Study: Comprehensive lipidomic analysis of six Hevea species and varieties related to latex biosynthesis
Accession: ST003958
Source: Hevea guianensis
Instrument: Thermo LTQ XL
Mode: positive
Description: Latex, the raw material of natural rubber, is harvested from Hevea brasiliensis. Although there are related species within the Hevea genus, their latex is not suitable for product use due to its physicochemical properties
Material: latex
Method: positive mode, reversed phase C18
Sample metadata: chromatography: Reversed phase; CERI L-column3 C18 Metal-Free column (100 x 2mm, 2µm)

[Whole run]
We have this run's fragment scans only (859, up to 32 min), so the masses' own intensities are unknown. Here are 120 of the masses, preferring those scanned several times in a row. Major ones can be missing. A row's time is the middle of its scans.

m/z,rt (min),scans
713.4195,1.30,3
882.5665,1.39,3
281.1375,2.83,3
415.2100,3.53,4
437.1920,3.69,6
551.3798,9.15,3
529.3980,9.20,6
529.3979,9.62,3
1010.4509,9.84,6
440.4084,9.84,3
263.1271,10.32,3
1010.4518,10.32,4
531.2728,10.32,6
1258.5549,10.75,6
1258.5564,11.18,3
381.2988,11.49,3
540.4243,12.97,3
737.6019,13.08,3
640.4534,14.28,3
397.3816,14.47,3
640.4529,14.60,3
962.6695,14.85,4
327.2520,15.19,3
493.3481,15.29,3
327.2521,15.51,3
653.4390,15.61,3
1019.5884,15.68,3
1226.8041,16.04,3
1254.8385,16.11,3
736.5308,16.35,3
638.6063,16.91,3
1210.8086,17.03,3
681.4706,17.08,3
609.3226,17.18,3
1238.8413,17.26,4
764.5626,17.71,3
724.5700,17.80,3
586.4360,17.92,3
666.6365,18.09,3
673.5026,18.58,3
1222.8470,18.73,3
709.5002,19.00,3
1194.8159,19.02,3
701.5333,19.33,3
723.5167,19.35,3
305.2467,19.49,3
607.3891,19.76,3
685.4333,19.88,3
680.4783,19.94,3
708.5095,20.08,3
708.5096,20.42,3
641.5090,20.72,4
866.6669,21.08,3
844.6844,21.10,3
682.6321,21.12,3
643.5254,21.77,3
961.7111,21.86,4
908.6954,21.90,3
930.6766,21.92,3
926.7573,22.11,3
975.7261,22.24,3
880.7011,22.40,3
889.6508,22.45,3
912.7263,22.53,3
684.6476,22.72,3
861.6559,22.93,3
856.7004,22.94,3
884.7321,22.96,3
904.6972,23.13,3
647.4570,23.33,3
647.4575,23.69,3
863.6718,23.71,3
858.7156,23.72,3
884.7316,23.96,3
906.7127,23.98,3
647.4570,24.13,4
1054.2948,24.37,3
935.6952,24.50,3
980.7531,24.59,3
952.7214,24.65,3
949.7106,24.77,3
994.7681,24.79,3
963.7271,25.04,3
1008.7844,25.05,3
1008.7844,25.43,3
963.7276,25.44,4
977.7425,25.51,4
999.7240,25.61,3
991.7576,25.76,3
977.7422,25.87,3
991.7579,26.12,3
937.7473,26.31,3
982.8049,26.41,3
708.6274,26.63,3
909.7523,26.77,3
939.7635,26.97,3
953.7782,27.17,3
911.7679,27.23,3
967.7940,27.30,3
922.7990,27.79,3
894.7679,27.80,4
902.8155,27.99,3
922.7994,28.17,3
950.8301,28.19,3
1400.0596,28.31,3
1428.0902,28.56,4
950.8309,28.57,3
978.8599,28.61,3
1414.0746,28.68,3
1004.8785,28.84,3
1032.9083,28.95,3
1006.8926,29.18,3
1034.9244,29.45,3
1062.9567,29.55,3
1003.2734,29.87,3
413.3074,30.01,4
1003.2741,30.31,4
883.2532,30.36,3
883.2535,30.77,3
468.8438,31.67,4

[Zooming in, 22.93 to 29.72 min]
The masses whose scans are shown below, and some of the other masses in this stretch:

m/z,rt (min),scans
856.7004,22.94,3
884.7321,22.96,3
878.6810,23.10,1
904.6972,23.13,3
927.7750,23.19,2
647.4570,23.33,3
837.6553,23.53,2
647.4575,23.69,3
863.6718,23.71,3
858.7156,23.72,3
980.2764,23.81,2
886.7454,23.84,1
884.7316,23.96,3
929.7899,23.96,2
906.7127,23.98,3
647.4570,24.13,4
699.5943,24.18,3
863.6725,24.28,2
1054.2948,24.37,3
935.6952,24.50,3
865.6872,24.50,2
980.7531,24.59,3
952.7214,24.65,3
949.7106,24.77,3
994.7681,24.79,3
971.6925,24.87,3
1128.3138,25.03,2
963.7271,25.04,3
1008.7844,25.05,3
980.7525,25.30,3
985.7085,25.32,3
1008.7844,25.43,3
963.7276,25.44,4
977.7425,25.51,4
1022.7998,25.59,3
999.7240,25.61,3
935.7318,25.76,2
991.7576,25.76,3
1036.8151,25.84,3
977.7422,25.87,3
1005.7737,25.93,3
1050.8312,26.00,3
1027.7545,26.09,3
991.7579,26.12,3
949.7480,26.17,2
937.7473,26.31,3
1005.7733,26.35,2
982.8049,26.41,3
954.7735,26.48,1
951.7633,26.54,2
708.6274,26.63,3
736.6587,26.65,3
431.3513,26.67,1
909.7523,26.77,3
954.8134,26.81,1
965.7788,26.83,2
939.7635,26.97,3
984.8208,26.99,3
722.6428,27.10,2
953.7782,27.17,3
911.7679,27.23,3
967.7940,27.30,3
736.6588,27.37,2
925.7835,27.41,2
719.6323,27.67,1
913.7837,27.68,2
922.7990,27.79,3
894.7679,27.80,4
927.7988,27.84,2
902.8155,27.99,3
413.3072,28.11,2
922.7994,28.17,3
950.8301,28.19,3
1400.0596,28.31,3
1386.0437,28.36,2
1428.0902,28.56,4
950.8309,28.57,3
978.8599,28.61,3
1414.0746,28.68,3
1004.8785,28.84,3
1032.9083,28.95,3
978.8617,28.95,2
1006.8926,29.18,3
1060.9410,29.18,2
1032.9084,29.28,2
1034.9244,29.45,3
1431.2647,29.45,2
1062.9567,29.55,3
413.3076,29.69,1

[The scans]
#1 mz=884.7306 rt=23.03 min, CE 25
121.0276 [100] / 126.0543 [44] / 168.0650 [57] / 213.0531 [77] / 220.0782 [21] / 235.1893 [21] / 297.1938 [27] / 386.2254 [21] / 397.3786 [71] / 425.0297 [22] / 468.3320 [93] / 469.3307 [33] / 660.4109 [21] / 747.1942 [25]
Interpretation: No confident formula. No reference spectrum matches.

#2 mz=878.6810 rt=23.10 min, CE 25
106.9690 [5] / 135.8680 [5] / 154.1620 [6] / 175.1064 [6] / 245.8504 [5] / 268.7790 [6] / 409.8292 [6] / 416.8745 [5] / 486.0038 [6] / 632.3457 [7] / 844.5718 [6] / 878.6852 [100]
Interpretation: Ion formula probably C53H93NNaO7+. This ion alone may not settle the call.

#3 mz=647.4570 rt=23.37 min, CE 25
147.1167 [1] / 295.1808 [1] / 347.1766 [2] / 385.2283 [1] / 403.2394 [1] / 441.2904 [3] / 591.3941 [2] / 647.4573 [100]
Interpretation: Ion C42H64O3P+, likely [M+H]+ of C42H63O3P; structure open. Estimated probability 0.94.
Possible structures for C42H63O3P [M+H]+ (probability):
  Irgafos 168, CC(C)(C)c1ccc(OP(Oc2ccc(C(C)(C)C)cc2C(C)(C)C)Oc2ccc(C(C)(C)C)cc2C(C)(C)C)c(C(C)(C)C)c1: 0.41
  tris(3,5-ditert-butylphenyl) phosphite, CC(C)(C)c1cc(OP(Oc2cc(C(C)(C)C)cc(C(C)(C)C)c2)Oc2cc(C(C)(C)C)cc(C(C)(C)C)c2)cc(C(C)(C)C)c1: 0.03
  something else: 0.56
Assigned peaks:
  647.4573 C42H64O3P+ (precursor)
  591.3941 C38H56O3P+
  347.1766 C27H23+
  147.1167 C11H15+

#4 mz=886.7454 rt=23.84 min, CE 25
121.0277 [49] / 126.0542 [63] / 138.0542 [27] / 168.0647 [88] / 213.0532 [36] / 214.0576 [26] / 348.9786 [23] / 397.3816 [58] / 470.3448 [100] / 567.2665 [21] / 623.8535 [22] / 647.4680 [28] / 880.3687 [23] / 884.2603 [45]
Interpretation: No confident formula. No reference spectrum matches.

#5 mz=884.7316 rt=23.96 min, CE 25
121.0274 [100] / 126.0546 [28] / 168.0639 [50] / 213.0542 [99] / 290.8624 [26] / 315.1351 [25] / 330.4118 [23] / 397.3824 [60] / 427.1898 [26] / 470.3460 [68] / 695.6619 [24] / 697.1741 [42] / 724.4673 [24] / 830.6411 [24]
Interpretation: No confident formula. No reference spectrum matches.

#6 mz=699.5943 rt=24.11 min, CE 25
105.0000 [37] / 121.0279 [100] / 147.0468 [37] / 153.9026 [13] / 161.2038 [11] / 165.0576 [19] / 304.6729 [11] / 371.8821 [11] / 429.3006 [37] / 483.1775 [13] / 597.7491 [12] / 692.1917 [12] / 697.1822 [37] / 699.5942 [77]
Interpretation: Formula candidates: C42H83O5S+ 0.11. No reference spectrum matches.

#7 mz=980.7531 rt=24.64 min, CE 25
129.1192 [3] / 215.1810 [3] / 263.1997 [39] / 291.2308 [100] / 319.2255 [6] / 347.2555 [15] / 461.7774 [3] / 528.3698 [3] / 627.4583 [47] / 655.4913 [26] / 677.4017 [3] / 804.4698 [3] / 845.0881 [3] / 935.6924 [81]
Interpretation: Ion formula probably C60H102NO9+. Estimated probability 0.55.
Possible structures for C60H98O9 [M+NH4]+ (probability):
  CCCCCc1cc(C)c(CCCCCCCCC(=O)OCC(COC(=O)CCCCCCCCc2oc(CCCCC)cc2C)OC(=O)CCCCCCCCc2oc(CCCCC)cc2C)o1 (in silico): 0.16
  something else: 0.84
Assigned peaks:
  935.6924 C58H95O9+
  655.4913 C41H67O6+
  627.4583 C39H63O6+
  347.2555 C22H35O3+
  319.2255 C20H31O3+
  291.2308 C19H31O2+
  263.1997 C17H27O2+

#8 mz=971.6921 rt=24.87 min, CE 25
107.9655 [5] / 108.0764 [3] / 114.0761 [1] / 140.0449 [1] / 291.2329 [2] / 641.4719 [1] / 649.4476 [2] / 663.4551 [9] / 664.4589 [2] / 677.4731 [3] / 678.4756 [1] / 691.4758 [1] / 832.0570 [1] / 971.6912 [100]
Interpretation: No confident formula. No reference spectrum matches.

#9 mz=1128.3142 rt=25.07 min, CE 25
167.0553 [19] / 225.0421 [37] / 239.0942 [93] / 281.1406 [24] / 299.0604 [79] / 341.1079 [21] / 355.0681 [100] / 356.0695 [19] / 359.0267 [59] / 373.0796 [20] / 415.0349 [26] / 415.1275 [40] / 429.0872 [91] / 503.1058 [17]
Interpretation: Reads as siloxane background ion. Estimated probability 0.95.

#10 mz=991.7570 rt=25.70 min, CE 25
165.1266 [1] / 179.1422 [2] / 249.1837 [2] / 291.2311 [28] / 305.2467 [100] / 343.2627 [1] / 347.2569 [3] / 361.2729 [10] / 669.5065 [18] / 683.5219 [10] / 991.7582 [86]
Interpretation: Ion formula probably C62H103O9+. Estimated probability 0.50.
Possible structures for C62H102O9 [M+H]+ (probability):
  CCCCCc1cc(C)c(CCCCCCCCC(=O)OCC(COC(=O)CCCCCCCCc2oc(CCCCC)c(C)c2C)OC(=O)CCCCCCCCc2oc(CCCCC)c(C)c2C)o1 (in silico): 0.11
  something else: 0.89
Assigned peaks:
  991.7582 C62H103O9+ (precursor)
  683.5219 C43H71O6+
  669.5065 C42H69O6+
  361.2729 C23H37O3+
  305.2467 C20H33O2+
  291.2311 C19H31O2+

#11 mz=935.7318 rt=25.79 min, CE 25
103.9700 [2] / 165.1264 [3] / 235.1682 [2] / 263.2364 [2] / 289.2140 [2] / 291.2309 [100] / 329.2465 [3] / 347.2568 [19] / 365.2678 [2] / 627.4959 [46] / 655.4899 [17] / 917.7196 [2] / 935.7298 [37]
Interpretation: Ion formula probably C59H99O8+. Estimated probability 0.50.
Assigned peaks:
  935.7298 C59H99O8+ (precursor)
  655.4899 C41H67O6+
  627.4959 C40H67O5+
  347.2568 C22H35O3+
  291.2309 C19H31O2+

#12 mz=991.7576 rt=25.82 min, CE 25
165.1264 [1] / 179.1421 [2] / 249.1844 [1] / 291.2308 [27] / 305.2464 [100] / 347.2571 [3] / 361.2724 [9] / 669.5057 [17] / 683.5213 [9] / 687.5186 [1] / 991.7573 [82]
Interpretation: Ion formula probably C62H103O9+. Estimated probability 0.50.
Possible structures for C62H102O9 [M+H]+ (probability):
  CCCCCc1cc(C)c(CCCCCCCCC(=O)OCC(COC(=O)CCCCCCCCc2oc(CCCCC)c(C)c2C)OC(=O)CCCCCCCCc2oc(CCCCC)c(C)c2C)o1 (in silico): 0.11
  something else: 0.89
Assigned peaks:
  991.7573 C62H103O9+ (precursor)
  683.5213 C43H71O6+
  669.5057 C42H69O6+
  361.2724 C23H37O3+
  305.2464 C20H33O2+
  291.2308 C19H31O2+

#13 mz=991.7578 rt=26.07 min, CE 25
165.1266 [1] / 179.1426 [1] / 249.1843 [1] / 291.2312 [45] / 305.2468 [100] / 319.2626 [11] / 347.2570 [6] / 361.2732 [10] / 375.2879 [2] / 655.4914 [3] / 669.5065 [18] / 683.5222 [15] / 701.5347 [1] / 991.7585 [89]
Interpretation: Ion formula probably C62H103O9+. Estimated probability 0.50.
Possible structures for C62H102O9 [M+H]+ (probability):
  CCCCCc1cc(C)c(CCCCCCCCC(=O)OCC(COC(=O)CCCCCCCCc2oc(CCCCC)c(C)c2C)OC(=O)CCCCCCCCc2oc(CCCCC)c(C)c2C)o1 (in silico): 0.11
  something else: 0.89
Assigned peaks:
  991.7585 C62H103O9+ (precursor)
  683.5222 C43H71O6+
  669.5065 C42H69O6+
  347.2570 C22H35O3+
  305.2468 C20H33O2+
  291.2312 C19H31O2+

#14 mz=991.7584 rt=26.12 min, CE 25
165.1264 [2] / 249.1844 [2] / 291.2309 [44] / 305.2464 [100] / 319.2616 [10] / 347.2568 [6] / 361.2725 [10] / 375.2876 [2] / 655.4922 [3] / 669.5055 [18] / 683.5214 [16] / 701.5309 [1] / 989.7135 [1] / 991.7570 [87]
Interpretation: Ion formula probably C62H103O9+. Estimated probability 0.50.
Possible structures for C62H102O9 [M+H]+ (probability):
  CCCCCc1cc(C)c(CCCCCCCCC(=O)OCC(COC(=O)CCCCCCCCc2oc(CCCCC)c(C)c2C)OC(=O)CCCCCCCCc2oc(CCCCC)c(C)c2C)o1 (in silico): 0.11
  something else: 0.89
Assigned peaks:
  991.7570 C62H103O9+ (precursor)
  683.5214 C43H71O6+
  669.5055 C42H69O6+
  361.2725 C23H37O3+
  347.2568 C22H35O3+
  319.2616 C21H35O2+
  305.2464 C20H33O2+
  291.2309 C19H31O2+

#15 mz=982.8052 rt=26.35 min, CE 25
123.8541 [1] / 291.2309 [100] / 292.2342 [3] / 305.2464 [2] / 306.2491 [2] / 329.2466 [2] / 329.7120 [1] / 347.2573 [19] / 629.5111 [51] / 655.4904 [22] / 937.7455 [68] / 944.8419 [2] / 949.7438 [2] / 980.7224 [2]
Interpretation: Ion C61H108NO8+, likely [M+NH4]+ of C61H104O8; structure open. Estimated probability 0.85.
Assigned peaks:
  937.7455 C59H101O8+
  655.4904 C41H67O6+
  629.5111 C40H69O5+
  347.2573 C22H35O3+
  291.2309 C19H31O2+

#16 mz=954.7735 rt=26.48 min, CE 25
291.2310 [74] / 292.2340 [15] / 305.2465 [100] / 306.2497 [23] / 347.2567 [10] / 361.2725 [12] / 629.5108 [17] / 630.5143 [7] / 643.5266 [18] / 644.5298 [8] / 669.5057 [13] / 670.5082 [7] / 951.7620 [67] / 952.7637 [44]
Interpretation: Ion C59H104NO8+, likely [M+NH4]+ of C59H100O8; structure open. Estimated probability 0.90.
Assigned peaks:
  669.5057 C42H69O6+
  643.5266 C41H71O5+
  629.5108 C40H69O5+
  361.2725 C23H37O3+
  347.2567 C22H35O3+
  305.2465 C20H33O2+
  291.2310 C19H31O2+

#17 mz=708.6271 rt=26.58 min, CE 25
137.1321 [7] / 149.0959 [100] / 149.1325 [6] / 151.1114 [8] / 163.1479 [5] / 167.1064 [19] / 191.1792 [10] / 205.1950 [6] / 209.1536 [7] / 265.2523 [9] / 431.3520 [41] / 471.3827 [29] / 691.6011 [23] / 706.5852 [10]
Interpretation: Ion C47H82NO3+, likely [M+NH4]+ of C47H78O3; structure open. Estimated probability 0.80.
Possible structures for C47H78O3 [M+NH4]+ (probability):
  CCCCCCCCCCCCCCCCCC(=O)Oc1c(C)c(C)c2c(c1C)CCC(C)(CCC=C(C)CCC=C(C)CCC=C(C)C)O2 (in silico): 0.20
  something else: 0.80
Assigned peaks:
  691.6011 C47H79O3+
  265.2523 C18H33O+
  205.1950 C15H25+
  191.1792 C14H23+
  167.1064 C10H15O2+
  163.1479 C12H19+
  151.1114 C10H15O+
  149.1325 C11H17+
  149.0959 C10H13O+
  137.1321 C10H17+

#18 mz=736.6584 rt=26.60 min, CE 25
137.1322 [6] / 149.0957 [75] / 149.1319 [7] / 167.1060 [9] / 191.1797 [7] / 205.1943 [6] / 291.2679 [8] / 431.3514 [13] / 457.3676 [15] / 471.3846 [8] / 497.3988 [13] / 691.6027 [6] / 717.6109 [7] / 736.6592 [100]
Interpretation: No confident formula. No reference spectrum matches.

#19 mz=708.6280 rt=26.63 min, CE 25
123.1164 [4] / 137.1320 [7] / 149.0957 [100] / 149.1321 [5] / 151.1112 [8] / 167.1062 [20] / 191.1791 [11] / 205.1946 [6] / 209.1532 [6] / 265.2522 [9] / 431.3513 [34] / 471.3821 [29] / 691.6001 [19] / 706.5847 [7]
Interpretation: Ion C47H82NO3+, likely [M+NH4]+ of C47H78O3; structure open. Estimated probability 0.80.
Possible structures for C47H78O3 [M+NH4]+ (probability):
  CCCCCCCCCCCCCCCCCC(=O)Oc1c(C)c(C)c2c(c1C)CCC(C)(CCC=C(C)CCC=C(C)CCC=C(C)C)O2 (in silico): 0.20
  something else: 0.80
Assigned peaks:
  691.6001 C47H79O3+
  471.3821 C31H51O3+
  265.2522 C18H33O+
  209.1532 C13H21O2+
  205.1946 C15H25+
  191.1791 C14H23+
  167.1062 C10H15O2+
  151.1112 C10H15O+
  149.1321 C11H17+
  149.0957 C10H13O+
  137.1320 C10H17+
  123.1164 C9H15+

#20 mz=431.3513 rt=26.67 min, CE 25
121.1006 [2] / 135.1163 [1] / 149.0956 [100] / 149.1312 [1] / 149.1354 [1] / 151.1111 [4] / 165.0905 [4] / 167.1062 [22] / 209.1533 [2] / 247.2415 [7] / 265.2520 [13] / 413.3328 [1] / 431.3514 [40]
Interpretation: The ion is C28H47O3+. Estimated probability 0.97.
Assigned peaks:
  431.3514 C28H47O3+ (precursor)
  265.2520 C18H33O+
  247.2415 C18H31+
  167.1062 C10H15O2+
  149.0956 C10H13O+

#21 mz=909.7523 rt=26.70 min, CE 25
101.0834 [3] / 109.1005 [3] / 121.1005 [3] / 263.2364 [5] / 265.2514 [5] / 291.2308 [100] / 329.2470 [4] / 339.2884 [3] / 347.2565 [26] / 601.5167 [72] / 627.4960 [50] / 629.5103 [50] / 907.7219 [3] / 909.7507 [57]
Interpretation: Ion C58H101O7+, likely [M+H]+ of C58H100O7; structure open. Estimated probability 0.94.
Possible structures for C58H100O7 [M+H]+ (probability):
  CCCCCC=CCC=CCCCCCCCC(=O)OC(COC(=O)CCCCCCCC=CCCCCCCCC)COC(=O)CCCCCCCCc1oc(CCCCC)cc1C (in silico): 0.17
  something else: 0.83
Assigned peaks:
  909.7507 C58H101O7+ (precursor)
  629.5103 C40H69O5+
  627.4960 C40H67O5+
  601.5167 C39H69O4+
  347.2565 C22H35O3+
  291.2308 C19H31O2+
  265.2514 C18H33O+
  263.2364 C18H31O+

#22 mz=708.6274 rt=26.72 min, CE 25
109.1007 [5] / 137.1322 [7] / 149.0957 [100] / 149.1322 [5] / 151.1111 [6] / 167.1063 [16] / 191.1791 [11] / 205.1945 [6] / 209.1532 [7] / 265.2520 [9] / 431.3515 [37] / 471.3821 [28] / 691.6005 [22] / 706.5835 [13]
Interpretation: Ion C47H82NO3+, likely [M+NH4]+ of C47H78O3; structure open. Estimated probability 0.81.
Possible structures for C47H78O3 [M+NH4]+ (probability):
  CCCCCCCCCCCCCCCCCC(=O)Oc1c(C)c(C)c2c(c1C)CCC(C)(CCC=C(C)CCC=C(C)CCC=C(C)C)O2 (in silico): 0.20
  something else: 0.80
Assigned peaks:
  691.6005 C47H79O3+
  471.3821 C31H51O3+
  265.2520 C18H33O+
  209.1532 C13H21O2+
  205.1945 C15H25+
  191.1791 C14H23+
  167.1063 C10H15O2+
  151.1111 C10H15O+
  149.1322 C11H17+
  149.0957 C10H13O+
  137.1322 C10H17+
  109.1007 C8H13+

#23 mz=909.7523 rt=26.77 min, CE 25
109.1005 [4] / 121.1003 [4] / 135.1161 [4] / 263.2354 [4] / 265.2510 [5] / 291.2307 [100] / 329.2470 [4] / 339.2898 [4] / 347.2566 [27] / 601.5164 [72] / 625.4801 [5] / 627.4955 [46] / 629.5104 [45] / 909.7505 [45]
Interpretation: Ion C58H101O7+, likely [M+H]+ of C58H100O7; structure open. Estimated probability 0.94.
Possible structures for C58H100O7 [M+H]+ (probability):
  CCCCCC=CCC=CCCCCCCCC(=O)OC(COC(=O)CCCCCCCC=CCCCCCCCC)COC(=O)CCCCCCCCc1oc(CCCCC)cc1C (in silico): 0.17
  something else: 0.83
Assigned peaks:
  909.7505 C58H101O7+ (precursor)
  629.5104 C40H69O5+
  627.4955 C40H67O5+
  625.4801 C40H65O5+
  601.5164 C39H69O4+
  347.2566 C22H35O3+
  291.2307 C19H31O2+
  265.2510 C18H33O+
  263.2354 C18H31O+

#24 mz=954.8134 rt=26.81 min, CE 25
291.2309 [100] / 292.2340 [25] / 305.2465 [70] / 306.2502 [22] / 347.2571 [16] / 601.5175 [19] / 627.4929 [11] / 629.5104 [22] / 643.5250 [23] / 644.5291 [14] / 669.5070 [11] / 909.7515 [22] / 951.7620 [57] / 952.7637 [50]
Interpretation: Ion formula probably C60H108NO7+. Estimated probability 0.53.
Assigned peaks:
  909.7515 C58H101O7+
  669.5070 C42H69O6+
  643.5250 C41H71O5+
  629.5104 C40H69O5+
  601.5175 C39H69O4+
  347.2571 C22H35O3+
  305.2465 C20H33O2+
  291.2309 C19H31O2+

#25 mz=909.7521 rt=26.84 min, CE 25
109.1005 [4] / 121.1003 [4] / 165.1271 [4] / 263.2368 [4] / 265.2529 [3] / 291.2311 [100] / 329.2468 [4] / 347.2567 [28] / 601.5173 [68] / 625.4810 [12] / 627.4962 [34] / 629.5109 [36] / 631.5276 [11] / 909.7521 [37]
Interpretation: Ion C58H101O7+, likely [M+H]+ of C58H100O7; structure open. Estimated probability 0.94. Class: Glycerolipids.
Possible structures for C58H100O7 [M+H]+ (probability):
  CCCCCC=CCC=CCCCCCCCC(=O)OC(COC(=O)CCCCCCCC=CCCCCCCCC)COC(=O)CCCCCCCCc1oc(CCCCC)cc1C (in silico): 0.17
  something else: 0.83
Assigned peaks:
  909.7521 C58H101O7+ (precursor)
  631.5276 C40H71O5+
  629.5109 C40H69O5+
  627.4962 C40H67O5+
  625.4810 C40H65O5+
  601.5173 C39H69O4+
  347.2567 C22H35O3+
  329.2468 C22H33O2+
  291.2311 C19H31O2+
  109.1005 C8H13+

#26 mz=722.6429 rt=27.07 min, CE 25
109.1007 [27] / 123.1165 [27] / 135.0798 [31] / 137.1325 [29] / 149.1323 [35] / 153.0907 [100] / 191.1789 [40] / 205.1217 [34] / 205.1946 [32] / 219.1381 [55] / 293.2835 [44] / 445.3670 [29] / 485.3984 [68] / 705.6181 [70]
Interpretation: Ion C48H84NO3+, likely [M+NH4]+ of C48H80O3; structure open. Estimated probability 0.95.
Assigned peaks:
  205.1946 C15H25+
  205.1217 C13H17O2+
  191.1789 C14H23+
  153.0907 C9H13O2+
  149.1323 C11H17+
  137.1325 C10H17+
  135.0798 C9H11O+
  123.1165 C9H15+
  109.1007 C8H13+

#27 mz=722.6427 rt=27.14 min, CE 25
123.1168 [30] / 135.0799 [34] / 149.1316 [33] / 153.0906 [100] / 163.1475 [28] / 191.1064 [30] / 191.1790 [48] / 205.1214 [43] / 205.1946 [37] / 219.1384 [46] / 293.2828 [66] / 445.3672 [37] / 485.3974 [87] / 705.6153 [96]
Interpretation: Ion C48H84NO3+, likely [M+NH4]+ of C48H80O3; structure open. Estimated probability 0.95.
Assigned peaks:
  705.6153 C48H81O3+
  485.3974 C32H53O3+
  293.2828 C20H37O+
  205.1946 C15H25+
  205.1214 C13H17O2+
  191.1790 C14H23+
  191.1064 C12H15O2+
  163.1475 C12H19+
  153.0906 C9H13O2+
  149.1316 C11H17+
  135.0799 C9H11O+
  123.1168 C9H15+

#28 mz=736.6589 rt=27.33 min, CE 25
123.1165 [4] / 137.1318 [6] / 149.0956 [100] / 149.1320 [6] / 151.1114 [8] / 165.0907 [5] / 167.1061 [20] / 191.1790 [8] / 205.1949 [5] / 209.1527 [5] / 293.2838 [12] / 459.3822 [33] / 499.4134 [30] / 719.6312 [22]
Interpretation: Best formula C49H82O3 as [M+NH4]+; not identified further.
Assigned peaks:
  719.6312 C49H83O3+
  499.4134 C33H55O3+
  459.3822 C30H51O3+
  209.1527 C13H21O2+
  205.1949 C15H25+
  191.1790 C14H23+
  167.1061 C10H15O2+
  165.0907 C10H13O2+
  151.1114 C10H15O+
  149.1320 C11H17+
  149.0956 C10H13O+
  137.1318 C10H17+
  123.1165 C9H15+

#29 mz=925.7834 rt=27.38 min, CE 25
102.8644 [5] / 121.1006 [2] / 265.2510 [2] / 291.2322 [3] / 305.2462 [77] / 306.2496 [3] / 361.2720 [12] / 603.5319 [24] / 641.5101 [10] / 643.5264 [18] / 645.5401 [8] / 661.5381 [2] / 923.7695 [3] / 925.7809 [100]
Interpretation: No confident formula. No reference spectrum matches. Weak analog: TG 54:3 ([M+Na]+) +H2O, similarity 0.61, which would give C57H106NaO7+.

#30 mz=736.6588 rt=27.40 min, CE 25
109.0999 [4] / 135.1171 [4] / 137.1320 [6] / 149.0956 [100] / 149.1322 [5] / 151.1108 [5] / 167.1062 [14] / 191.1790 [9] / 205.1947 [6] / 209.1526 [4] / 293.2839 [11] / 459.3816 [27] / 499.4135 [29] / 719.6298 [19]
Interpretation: C49H86NO3+ fits the precursor's mass; [M+NH4]+ of C49H82O3. Structure not assigned.
Assigned peaks:
  719.6298 C49H83O3+
  499.4135 C33H55O3+
  459.3816 C30H51O3+
  209.1526 C13H21O2+
  205.1947 C15H25+
  191.1790 C14H23+
  167.1062 C10H15O2+
  151.1108 C10H15O+
  149.1322 C11H17+
  149.0956 C10H13O+
  137.1320 C10H17+
  135.1171 C10H15+

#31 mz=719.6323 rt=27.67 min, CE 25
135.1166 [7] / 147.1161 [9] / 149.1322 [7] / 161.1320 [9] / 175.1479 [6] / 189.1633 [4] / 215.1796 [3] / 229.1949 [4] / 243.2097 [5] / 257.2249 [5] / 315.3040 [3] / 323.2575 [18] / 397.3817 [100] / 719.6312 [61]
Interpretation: No confident formula. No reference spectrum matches.

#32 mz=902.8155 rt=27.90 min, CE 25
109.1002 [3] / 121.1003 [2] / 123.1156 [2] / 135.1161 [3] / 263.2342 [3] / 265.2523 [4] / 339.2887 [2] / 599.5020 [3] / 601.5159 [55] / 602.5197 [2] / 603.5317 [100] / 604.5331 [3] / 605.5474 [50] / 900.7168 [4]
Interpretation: [M+NH4]+ of TG 54:3, C57H104O6 (rule-based lipid annotation).
Assigned peaks:
  605.5474 C39H73O4+
  603.5317 C39H71O4+
  601.5159 C39H69O4+
  265.2523 C18H33O+

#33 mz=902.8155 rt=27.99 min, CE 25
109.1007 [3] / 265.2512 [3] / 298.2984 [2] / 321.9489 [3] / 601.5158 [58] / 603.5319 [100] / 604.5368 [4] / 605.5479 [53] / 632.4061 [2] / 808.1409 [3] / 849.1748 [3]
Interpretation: triacylglycerol; TG 54:3; C57H104O6; [M+NH4]+.
Assigned peaks:
  605.5479 C39H73O4+
  603.5319 C39H71O4+
  601.5158 C39H69O4+

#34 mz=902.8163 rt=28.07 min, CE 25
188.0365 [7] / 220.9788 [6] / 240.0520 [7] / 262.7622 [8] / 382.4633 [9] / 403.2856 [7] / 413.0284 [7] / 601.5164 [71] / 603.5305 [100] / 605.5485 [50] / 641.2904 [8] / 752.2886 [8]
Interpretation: [M+NH4]+ of TG 54:3, C57H104O6 (rule-based lipid annotation).
Assigned peaks:
  605.5485 C39H73O4+
  603.5305 C39H71O4+
  601.5164 C39H69O4+

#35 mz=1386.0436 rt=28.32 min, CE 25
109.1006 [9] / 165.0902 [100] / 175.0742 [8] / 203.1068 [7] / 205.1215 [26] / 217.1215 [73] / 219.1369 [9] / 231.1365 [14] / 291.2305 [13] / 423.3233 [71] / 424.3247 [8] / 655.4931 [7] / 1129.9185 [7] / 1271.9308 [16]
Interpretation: No confident formula. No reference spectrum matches.

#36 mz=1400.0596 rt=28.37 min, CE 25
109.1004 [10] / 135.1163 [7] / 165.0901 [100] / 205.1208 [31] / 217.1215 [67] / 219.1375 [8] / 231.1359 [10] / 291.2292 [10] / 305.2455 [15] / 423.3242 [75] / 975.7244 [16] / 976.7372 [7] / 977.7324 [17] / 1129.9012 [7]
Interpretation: No confident formula. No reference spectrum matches.

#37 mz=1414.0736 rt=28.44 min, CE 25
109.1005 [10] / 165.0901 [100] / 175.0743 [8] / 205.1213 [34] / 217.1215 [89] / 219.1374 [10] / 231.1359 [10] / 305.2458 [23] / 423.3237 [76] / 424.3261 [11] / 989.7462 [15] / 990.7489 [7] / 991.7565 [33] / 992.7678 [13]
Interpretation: No confident formula. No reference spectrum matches.

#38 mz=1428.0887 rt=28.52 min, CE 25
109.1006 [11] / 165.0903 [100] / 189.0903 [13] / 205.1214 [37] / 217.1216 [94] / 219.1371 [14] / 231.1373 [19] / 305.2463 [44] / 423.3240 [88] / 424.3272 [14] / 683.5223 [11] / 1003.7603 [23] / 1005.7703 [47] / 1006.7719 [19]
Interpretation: No confident formula. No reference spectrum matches.

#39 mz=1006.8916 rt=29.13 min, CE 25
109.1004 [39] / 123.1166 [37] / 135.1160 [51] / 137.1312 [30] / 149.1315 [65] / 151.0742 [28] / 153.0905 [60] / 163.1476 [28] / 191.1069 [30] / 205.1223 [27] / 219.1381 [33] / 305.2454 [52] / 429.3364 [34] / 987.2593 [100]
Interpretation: No confident formula. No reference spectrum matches.

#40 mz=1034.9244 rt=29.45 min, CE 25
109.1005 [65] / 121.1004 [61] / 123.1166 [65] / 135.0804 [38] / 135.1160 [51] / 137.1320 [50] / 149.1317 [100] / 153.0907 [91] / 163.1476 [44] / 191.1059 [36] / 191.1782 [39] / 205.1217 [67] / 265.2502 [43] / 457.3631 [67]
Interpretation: No confident formula. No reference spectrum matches.

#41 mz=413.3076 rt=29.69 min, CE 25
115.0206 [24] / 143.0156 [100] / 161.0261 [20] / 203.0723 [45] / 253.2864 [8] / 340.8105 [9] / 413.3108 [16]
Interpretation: Ion formula probably C24H45O3S+. May be an in-source fragment. Estimated probability 0.71.
Assigned peaks:
  413.3108 C24H45O3S+ (precursor)
  203.0723 C9H15O3S+
  161.0261 C6H9O3S+
  143.0156 C6H7O2S+
  115.0206 C5H7OS+

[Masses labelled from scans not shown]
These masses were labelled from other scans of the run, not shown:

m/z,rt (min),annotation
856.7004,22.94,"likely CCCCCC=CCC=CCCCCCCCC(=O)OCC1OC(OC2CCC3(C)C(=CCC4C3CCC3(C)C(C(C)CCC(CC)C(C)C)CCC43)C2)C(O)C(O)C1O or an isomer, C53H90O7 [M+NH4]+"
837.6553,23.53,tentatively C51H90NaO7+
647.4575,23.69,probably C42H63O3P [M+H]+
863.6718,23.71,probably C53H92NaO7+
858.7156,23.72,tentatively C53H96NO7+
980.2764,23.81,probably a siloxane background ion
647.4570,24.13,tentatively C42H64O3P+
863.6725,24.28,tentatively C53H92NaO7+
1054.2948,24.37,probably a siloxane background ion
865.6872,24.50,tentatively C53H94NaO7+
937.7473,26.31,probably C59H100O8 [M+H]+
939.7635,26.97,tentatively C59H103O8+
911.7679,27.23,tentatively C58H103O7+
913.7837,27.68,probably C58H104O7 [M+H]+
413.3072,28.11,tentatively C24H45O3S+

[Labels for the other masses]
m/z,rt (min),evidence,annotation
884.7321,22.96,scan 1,unassigned
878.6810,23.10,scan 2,tentatively C53H93NNaO7+
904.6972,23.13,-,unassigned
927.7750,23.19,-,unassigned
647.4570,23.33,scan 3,probably C42H63O3P [M+H]+
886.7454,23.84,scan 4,unassigned
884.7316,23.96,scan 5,unassigned
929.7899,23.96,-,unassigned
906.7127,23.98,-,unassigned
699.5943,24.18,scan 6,unassigned
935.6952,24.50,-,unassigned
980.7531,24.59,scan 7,tentatively C60H102NO9+
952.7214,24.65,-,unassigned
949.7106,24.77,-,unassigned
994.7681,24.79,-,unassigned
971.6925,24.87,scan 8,unassigned
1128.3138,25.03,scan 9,probably a siloxane background ion
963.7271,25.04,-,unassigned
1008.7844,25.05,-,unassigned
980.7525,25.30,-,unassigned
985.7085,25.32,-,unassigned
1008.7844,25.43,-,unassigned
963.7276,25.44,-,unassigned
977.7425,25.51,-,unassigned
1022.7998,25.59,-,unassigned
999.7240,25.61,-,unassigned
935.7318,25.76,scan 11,tentatively C59H99O8+
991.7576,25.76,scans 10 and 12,tentatively C62H103O9+
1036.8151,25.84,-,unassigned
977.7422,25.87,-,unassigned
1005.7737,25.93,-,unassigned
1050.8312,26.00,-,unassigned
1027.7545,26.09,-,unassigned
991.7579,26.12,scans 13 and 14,tentatively C62H103O9+
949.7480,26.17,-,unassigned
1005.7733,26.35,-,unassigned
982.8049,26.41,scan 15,probably C61H104O8 [M+NH4]+
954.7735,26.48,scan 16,probably C59H100O8 [M+NH4]+
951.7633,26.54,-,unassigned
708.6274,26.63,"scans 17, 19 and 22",probably C47H78O3 [M+NH4]+
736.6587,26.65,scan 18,unassigned
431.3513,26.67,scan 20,C28H47O3+
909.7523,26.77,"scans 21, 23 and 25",probably C58H100O7 [M+H]+
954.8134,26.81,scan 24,tentatively C60H108NO7+
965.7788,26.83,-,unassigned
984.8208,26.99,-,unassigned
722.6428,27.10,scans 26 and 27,probably C48H80O3 [M+NH4]+
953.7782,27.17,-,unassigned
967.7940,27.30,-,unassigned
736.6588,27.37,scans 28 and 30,probably C49H82O3 [M+NH4]+
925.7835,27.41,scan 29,unassigned
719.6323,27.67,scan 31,unassigned
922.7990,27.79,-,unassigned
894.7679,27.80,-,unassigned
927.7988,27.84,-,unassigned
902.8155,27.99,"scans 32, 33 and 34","TG 54:3, C57H104O6 [M+NH4]+"
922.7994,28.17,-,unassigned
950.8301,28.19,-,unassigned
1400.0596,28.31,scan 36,unassigned
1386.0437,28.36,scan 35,unassigned
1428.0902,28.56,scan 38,unassigned
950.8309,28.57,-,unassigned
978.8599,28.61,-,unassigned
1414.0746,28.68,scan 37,unassigned
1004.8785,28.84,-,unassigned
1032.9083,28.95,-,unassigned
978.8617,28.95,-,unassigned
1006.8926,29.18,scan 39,unassigned
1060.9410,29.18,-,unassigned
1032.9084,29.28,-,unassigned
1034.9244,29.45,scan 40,unassigned
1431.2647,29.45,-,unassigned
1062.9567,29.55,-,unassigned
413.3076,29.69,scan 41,tentatively C24H45O3S+